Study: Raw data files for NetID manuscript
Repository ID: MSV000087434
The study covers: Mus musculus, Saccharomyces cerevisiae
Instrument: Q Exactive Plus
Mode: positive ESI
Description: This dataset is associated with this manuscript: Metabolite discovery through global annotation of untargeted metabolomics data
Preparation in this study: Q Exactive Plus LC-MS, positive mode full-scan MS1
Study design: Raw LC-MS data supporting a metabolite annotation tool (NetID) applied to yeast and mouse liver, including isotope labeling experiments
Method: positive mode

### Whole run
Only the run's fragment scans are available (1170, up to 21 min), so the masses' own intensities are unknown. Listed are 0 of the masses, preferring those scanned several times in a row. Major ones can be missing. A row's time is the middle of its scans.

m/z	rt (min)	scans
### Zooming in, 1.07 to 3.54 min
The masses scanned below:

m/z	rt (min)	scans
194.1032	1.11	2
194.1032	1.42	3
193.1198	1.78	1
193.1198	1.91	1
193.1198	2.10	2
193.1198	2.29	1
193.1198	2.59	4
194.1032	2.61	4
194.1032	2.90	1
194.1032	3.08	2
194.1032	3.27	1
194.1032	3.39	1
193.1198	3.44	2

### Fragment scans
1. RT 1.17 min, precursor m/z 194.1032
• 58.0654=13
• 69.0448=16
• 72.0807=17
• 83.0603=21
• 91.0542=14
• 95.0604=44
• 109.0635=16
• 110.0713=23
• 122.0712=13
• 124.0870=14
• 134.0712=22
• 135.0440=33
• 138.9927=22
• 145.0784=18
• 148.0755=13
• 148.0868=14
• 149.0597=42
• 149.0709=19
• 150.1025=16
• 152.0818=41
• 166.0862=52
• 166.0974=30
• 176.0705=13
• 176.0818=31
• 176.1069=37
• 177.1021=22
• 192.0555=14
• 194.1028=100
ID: Ion formula probably C8H12N5O+. This spectrum alone may not be enough to confirm it. Estimated probability 0.57.
Peaks:
- 194.1028 C8H12N5O+ precursor
- 152.0818 C7H10N3O+ (loss of CH2N2)
- 134.0712 C7H8N3+ (loss of CH4N2O)
- 124.0870 C6H10N3+ (loss of C2H2N2O)
- 122.0712 C6H8N3+ (loss of C2H4N2O)
- 110.0713 C5H8N3+ (loss of C3H4N2O)
- 95.0604 C5H7N2+ (loss of C3H5N3O)
- 83.0603 C4H7N2+
- 72.0807 C4H10N+
- 69.0448 C3H5N2+
- 58.0654 C3H8N+

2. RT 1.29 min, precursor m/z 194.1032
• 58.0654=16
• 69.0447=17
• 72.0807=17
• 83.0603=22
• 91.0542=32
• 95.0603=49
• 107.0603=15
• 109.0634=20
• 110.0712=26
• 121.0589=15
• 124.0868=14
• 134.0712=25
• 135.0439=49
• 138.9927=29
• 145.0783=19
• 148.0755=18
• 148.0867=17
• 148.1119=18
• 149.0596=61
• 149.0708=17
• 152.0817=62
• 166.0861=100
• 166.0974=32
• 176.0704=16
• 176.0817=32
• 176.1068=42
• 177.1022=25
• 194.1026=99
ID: Ion formula probably C8H12N5O+. This spectrum alone may not be enough to confirm it. Estimated probability 0.55.
Peaks:
- 194.1026 C8H12N5O+ precursor
- 152.0817 C7H10N3O+ (loss of CH2N2)
- 134.0712 C7H8N3+ (loss of CH4N2O)
- 124.0868 C6H10N3+ (loss of C2H2N2O)
- 110.0712 C5H8N3+ (loss of C3H4N2O)
- 107.0603 C6H7N2+ (loss of C2H5N3O)
- 95.0603 C5H7N2+ (loss of C3H5N3O)
- 83.0603 C4H7N2+
- 72.0807 C4H10N+
- 69.0447 C3H5N2+
- 58.0654 C3H8N+

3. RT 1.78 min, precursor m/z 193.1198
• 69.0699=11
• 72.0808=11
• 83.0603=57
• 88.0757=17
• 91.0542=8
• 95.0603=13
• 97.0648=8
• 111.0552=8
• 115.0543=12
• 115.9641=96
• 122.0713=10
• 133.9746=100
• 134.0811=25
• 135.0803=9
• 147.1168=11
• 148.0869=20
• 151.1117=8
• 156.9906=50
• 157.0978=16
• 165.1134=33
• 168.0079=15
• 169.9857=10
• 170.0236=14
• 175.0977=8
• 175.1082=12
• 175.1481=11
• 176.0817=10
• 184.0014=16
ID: Ion formula probably C12H17O2+.

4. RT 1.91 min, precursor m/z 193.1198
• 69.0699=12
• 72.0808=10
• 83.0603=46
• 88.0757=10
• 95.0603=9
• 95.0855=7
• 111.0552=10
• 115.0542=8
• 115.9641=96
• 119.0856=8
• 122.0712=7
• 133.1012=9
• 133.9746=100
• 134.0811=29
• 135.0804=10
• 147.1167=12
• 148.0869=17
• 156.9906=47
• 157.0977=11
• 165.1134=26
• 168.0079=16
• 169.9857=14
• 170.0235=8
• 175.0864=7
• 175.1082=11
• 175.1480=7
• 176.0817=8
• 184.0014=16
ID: Ion formula probably C12H17O2+.

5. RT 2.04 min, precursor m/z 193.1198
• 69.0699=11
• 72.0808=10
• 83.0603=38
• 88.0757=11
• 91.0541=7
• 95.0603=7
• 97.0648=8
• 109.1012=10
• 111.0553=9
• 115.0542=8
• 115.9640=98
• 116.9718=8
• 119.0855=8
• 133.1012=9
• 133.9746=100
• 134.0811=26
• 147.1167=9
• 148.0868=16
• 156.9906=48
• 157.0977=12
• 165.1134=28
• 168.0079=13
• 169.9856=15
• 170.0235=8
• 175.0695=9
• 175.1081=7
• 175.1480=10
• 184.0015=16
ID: Ion formula probably C12H17O2+.

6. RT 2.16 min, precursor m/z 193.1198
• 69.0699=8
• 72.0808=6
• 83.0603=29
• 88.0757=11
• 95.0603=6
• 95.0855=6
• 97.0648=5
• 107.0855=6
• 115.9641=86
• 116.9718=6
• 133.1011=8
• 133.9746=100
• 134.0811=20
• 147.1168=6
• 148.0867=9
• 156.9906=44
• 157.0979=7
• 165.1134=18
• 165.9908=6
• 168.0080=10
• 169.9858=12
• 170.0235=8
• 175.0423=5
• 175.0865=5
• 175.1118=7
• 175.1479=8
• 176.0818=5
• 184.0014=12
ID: Ion formula probably C12H17O2+. Some main peaks are unassigned, so the spectrum may be mixed.

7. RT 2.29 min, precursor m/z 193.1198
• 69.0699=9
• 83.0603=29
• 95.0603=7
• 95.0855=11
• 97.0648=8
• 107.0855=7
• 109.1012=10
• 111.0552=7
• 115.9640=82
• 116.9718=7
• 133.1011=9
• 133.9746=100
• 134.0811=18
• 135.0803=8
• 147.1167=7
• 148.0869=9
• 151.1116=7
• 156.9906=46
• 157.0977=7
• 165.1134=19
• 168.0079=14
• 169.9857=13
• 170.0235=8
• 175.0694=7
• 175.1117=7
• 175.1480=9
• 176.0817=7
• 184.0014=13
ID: Ion formula probably C12H17O2+.

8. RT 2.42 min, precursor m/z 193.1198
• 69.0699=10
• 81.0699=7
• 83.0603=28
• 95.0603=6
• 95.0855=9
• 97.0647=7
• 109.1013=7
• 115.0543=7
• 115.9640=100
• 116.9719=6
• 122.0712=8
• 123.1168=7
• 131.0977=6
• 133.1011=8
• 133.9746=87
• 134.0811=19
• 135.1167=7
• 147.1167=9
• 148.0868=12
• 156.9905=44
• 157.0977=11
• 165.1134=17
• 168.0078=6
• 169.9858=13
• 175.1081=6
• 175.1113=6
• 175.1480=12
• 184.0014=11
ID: Ion formula probably C12H17O2+. Some main peaks are unassigned, so the spectrum may be mixed.

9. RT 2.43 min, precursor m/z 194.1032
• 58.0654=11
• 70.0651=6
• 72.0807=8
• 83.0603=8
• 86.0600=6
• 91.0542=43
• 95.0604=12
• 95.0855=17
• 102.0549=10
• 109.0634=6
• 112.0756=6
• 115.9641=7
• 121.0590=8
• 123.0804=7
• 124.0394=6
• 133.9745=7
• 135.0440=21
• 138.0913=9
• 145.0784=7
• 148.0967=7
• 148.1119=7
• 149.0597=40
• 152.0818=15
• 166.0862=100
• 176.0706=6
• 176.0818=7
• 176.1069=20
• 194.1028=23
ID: Ion formula probably C8H12N5O+. This spectrum alone may not be enough to confirm it. Estimated probability 0.58.
Peaks:
- 194.1028 C8H12N5O+ precursor
- 152.0818 C7H10N3O+ (loss of CH2N2)
- 112.0756 C6H10NO+ (loss of C2H2N4)
- 95.0604 C5H7N2+ (loss of C3H5N3O)
- 86.0600 C4H8NO+
- 83.0603 C4H7N2+
- 72.0807 C4H10N+
- 70.0651 C4H8N+
- 58.0654 C3H8N+

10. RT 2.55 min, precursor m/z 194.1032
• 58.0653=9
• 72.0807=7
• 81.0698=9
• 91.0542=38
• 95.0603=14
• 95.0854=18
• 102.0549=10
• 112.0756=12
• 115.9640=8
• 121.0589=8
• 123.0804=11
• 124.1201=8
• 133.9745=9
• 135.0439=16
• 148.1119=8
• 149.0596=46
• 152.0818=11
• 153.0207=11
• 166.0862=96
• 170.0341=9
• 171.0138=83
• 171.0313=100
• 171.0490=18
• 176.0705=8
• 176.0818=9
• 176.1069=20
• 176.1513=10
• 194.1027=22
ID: Ion formula probably C8H12N5O+. This spectrum alone may not be enough to confirm it. Estimated probability 0.54.
Peaks:
- 194.1027 C8H12N5O+ precursor
- 152.0818 C7H10N3O+ (loss of CH2N2)
- 112.0756 C6H10NO+ (loss of C2H2N4)
- 95.0603 C5H7N2+ (loss of C3H5N3O)
- 72.0807 C4H10N+
- 58.0653 C3H8N+

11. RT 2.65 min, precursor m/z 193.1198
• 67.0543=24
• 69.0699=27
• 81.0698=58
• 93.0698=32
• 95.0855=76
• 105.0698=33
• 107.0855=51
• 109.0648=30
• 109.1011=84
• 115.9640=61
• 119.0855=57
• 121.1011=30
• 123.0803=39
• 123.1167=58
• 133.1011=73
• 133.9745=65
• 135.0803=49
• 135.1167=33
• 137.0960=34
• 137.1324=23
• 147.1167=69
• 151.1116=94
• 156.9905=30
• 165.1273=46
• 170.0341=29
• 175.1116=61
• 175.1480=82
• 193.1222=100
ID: Composition C12H17O2+; not identified further. Estimated probability 1.00.
Ranked candidates for C12H18O3 [M+H-H2O]+:
- Jasmonic acid, CCC=CCC1C(=O)CCC1CC(=O)O 0.18
- none of these 0.82
Peaks:
- 193.1222 C12H17O2+ precursor
- 175.1116 C12H15O+ (loss of H2O)
- 165.1273 C11H17O+ (loss of CO)
- 151.1116 C10H15O+ (loss of C2H2O)
- 147.1167 C11H15+ (loss of CH2O2)
- 137.1324 C10H17+ (loss of C2O2)
- 137.0960 C9H13O+ (loss of C3H4O)
- 135.1167 C10H15+ (loss of C2H2O2)
- 135.0803 C9H11O+ (loss of C3H6O)
- 133.1011 C10H13+ (loss of C2H4O2)
- 123.1167 C9H15+ (loss of C3H2O2)
- 123.0803 C8H11O+ (loss of C4H6O)
- 121.1011 C9H13+ (loss of C3H4O2)
- 119.0855 C9H11+ (loss of C3H6O2)
- 109.1011 C8H13+ (loss of C4H4O2)
- 109.0648 C7H9O+ (loss of C5H8O)
- 107.0855 C8H11+ (loss of C4H6O2)
- 105.0698 C8H9+ (loss of C4H8O2)
- 95.0855 C7H11+ (loss of C5H6O2)
- 93.0698 C7H9+
- 81.0698 C6H9+
- 69.0699 C5H9+
- 67.0543 C5H7+

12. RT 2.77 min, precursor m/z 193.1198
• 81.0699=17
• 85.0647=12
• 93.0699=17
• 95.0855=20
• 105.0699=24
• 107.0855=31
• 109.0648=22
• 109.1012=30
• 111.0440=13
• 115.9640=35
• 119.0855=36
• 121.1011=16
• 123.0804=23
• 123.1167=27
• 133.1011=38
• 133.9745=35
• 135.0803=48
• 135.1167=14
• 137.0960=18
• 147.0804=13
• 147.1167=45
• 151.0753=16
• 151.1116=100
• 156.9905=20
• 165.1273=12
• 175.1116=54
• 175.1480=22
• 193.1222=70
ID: Composition C12H17O2+; not identified further. Estimated probability 1.00.
Peaks:
- 193.1222 C12H17O2+ precursor
- 175.1116 C12H15O+ (loss of H2O)
- 165.1273 C11H17O+ (loss of CO)
- 151.1116 C10H15O+ (loss of C2H2O)
- 151.0753 C9H11O2+ (loss of C3H6)
- 147.1167 C11H15+ (loss of CH2O2)
- 147.0804 C10H11O+ (loss of C2H6O)
- 137.0960 C9H13O+ (loss of C3H4O)
- 135.1167 C10H15+ (loss of C2H2O2)
- 135.0803 C9H11O+ (loss of C3H6O)
- 133.1011 C10H13+ (loss of C2H4O2)
- 123.1167 C9H15+ (loss of C3H2O2)
- 123.0804 C8H11O+ (loss of C4H6O)
- 121.1011 C9H13+ (loss of C3H4O2)
- 119.0855 C9H11+ (loss of C3H6O2)
- 111.0440 C6H7O2+ (loss of C6H10)
- 109.1012 C8H13+ (loss of C4H4O2)
- 109.0648 C7H9O+ (loss of C5H8O)
- 107.0855 C8H11+ (loss of C4H6O2)
- 105.0699 C8H9+ (loss of C4H8O2)
- 95.0855 C7H11+ (loss of C5H6O2)
- 93.0699 C7H9+
- 85.0647 C5H9O+
- 81.0699 C6H9+

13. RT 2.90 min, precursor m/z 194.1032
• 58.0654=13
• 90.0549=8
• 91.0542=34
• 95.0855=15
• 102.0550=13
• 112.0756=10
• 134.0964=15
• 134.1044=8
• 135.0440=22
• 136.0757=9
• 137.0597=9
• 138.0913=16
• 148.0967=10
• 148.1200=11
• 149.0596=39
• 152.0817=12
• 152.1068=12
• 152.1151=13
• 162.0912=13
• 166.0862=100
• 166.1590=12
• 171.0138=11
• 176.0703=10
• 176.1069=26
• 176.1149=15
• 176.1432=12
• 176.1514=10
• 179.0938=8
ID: Ion formula probably C8H12N5O+. This spectrum alone may not be enough to confirm it. Estimated probability 0.59.
Peaks:
- 152.0817 C7H10N3O+ (loss of CH2N2)
- 112.0756 C6H10NO+ (loss of C2H2N4)
- 58.0654 C3H8N+

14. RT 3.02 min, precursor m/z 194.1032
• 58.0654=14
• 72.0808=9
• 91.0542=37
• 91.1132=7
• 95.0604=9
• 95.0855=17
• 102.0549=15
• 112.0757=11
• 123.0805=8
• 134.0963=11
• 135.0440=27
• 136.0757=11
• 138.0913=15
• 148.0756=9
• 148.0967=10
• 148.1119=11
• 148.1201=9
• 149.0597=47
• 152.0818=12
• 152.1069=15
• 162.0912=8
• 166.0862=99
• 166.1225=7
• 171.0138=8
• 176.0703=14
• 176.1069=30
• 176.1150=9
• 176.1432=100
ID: Ion formula probably C8H12N5O+. This spectrum alone may not be enough to confirm it. Estimated probability 0.60.
Peaks:
- 152.0818 C7H10N3O+ (loss of CH2N2)
- 112.0757 C6H10NO+ (loss of C2H2N4)
- 95.0604 C5H7N2+ (loss of C3H5N3O)
- 72.0808 C4H10N+
- 58.0654 C3H8N+

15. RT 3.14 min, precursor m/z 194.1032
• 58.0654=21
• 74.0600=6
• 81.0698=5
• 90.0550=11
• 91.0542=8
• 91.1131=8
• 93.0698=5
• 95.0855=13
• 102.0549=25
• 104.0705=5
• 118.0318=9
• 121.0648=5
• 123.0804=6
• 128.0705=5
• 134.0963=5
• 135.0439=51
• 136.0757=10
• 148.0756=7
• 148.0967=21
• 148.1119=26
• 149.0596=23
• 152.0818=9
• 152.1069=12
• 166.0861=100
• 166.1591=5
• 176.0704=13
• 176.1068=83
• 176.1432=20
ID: Ion formula probably C8H12N5O+. This spectrum alone may not be enough to confirm it. Estimated probability 0.55.
Peaks:
- 152.0818 C7H10N3O+ (loss of CH2N2)
- 74.0600 C3H8NO+
- 58.0654 C3H8N+

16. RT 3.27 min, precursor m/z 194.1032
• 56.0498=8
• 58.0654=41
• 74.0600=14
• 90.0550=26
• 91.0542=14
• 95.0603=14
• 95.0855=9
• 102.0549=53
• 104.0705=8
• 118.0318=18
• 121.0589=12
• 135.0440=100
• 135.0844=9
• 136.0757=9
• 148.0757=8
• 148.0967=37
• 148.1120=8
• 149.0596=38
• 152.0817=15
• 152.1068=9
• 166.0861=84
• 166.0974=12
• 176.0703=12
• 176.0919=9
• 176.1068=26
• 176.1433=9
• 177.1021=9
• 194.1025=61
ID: Ion formula probably C8H12N5O+. This spectrum alone may not be enough to confirm it. Estimated probability 0.61.
Peaks:
- 194.1025 C8H12N5O+ precursor
- 176.0919 C8H10N5+ (loss of H2O)
- 152.0817 C7H10N3O+ (loss of CH2N2)
- 95.0603 C5H7N2+ (loss of C3H5N3O)
- 74.0600 C3H8NO+
- 58.0654 C3H8N+
- 56.0498 C3H6N+

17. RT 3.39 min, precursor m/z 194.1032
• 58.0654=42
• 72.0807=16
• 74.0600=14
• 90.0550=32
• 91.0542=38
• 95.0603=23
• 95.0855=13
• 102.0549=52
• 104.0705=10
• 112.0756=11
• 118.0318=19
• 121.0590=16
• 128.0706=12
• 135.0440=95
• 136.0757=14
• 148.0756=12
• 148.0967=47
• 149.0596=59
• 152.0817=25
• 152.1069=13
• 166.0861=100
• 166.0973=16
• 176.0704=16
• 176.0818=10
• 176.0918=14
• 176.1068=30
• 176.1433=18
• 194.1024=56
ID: Ion formula probably C8H12N5O+. This spectrum alone may not be enough to confirm it. Estimated probability 0.58.
Peaks:
- 194.1024 C8H12N5O+ precursor
- 176.0918 C8H10N5+ (loss of H2O)
- 152.0817 C7H10N3O+ (loss of CH2N2)
- 112.0756 C6H10NO+ (loss of C2H2N4)
- 95.0603 C5H7N2+ (loss of C3H5N3O)
- 74.0600 C3H8NO+
- 72.0807 C4H10N+
- 58.0654 C3H8N+

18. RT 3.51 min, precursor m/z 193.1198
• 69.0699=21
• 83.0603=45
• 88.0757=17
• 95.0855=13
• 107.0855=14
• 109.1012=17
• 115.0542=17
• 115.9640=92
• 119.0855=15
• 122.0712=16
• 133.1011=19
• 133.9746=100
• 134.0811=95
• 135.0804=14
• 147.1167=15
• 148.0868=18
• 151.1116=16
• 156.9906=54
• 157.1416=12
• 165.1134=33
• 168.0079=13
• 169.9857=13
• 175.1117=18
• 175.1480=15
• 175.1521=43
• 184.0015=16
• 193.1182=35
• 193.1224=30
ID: Ion formula probably C12H17O2+.

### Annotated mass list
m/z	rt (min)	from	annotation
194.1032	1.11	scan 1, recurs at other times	tentatively C8H12N5O+ (perhaps background, or a peak's tail)
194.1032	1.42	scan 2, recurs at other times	tentatively C8H12N5O+ (perhaps background, or a peak's tail)
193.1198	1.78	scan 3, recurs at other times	tentatively C12H17O2+ (perhaps background, or a peak's tail)
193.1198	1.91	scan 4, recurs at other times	tentatively C12H17O2+ (perhaps background, or a peak's tail)
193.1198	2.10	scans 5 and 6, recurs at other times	tentatively C12H17O2+ (perhaps background, or a peak's tail)
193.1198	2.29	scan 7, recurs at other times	tentatively C12H17O2+ (perhaps background, or a peak's tail)
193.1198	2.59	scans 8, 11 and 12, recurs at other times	tentatively C12H17O2+ (the spectrum may be mixed) (perhaps background, or a peak's tail)
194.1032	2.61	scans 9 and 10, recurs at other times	tentatively C8H12N5O+ (perhaps background, or a peak's tail)
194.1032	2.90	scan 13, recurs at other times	tentatively C8H12N5O+ (perhaps background, or a peak's tail)
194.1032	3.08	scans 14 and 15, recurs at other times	tentatively C8H12N5O+ (perhaps background, or a peak's tail)
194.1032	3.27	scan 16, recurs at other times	tentatively C8H12N5O+ (perhaps background, or a peak's tail)
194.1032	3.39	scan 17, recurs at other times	tentatively C8H12N5O+ (perhaps background, or a peak's tail)
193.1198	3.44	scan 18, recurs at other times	tentatively C12H17O2+ (perhaps background, or a peak's tail)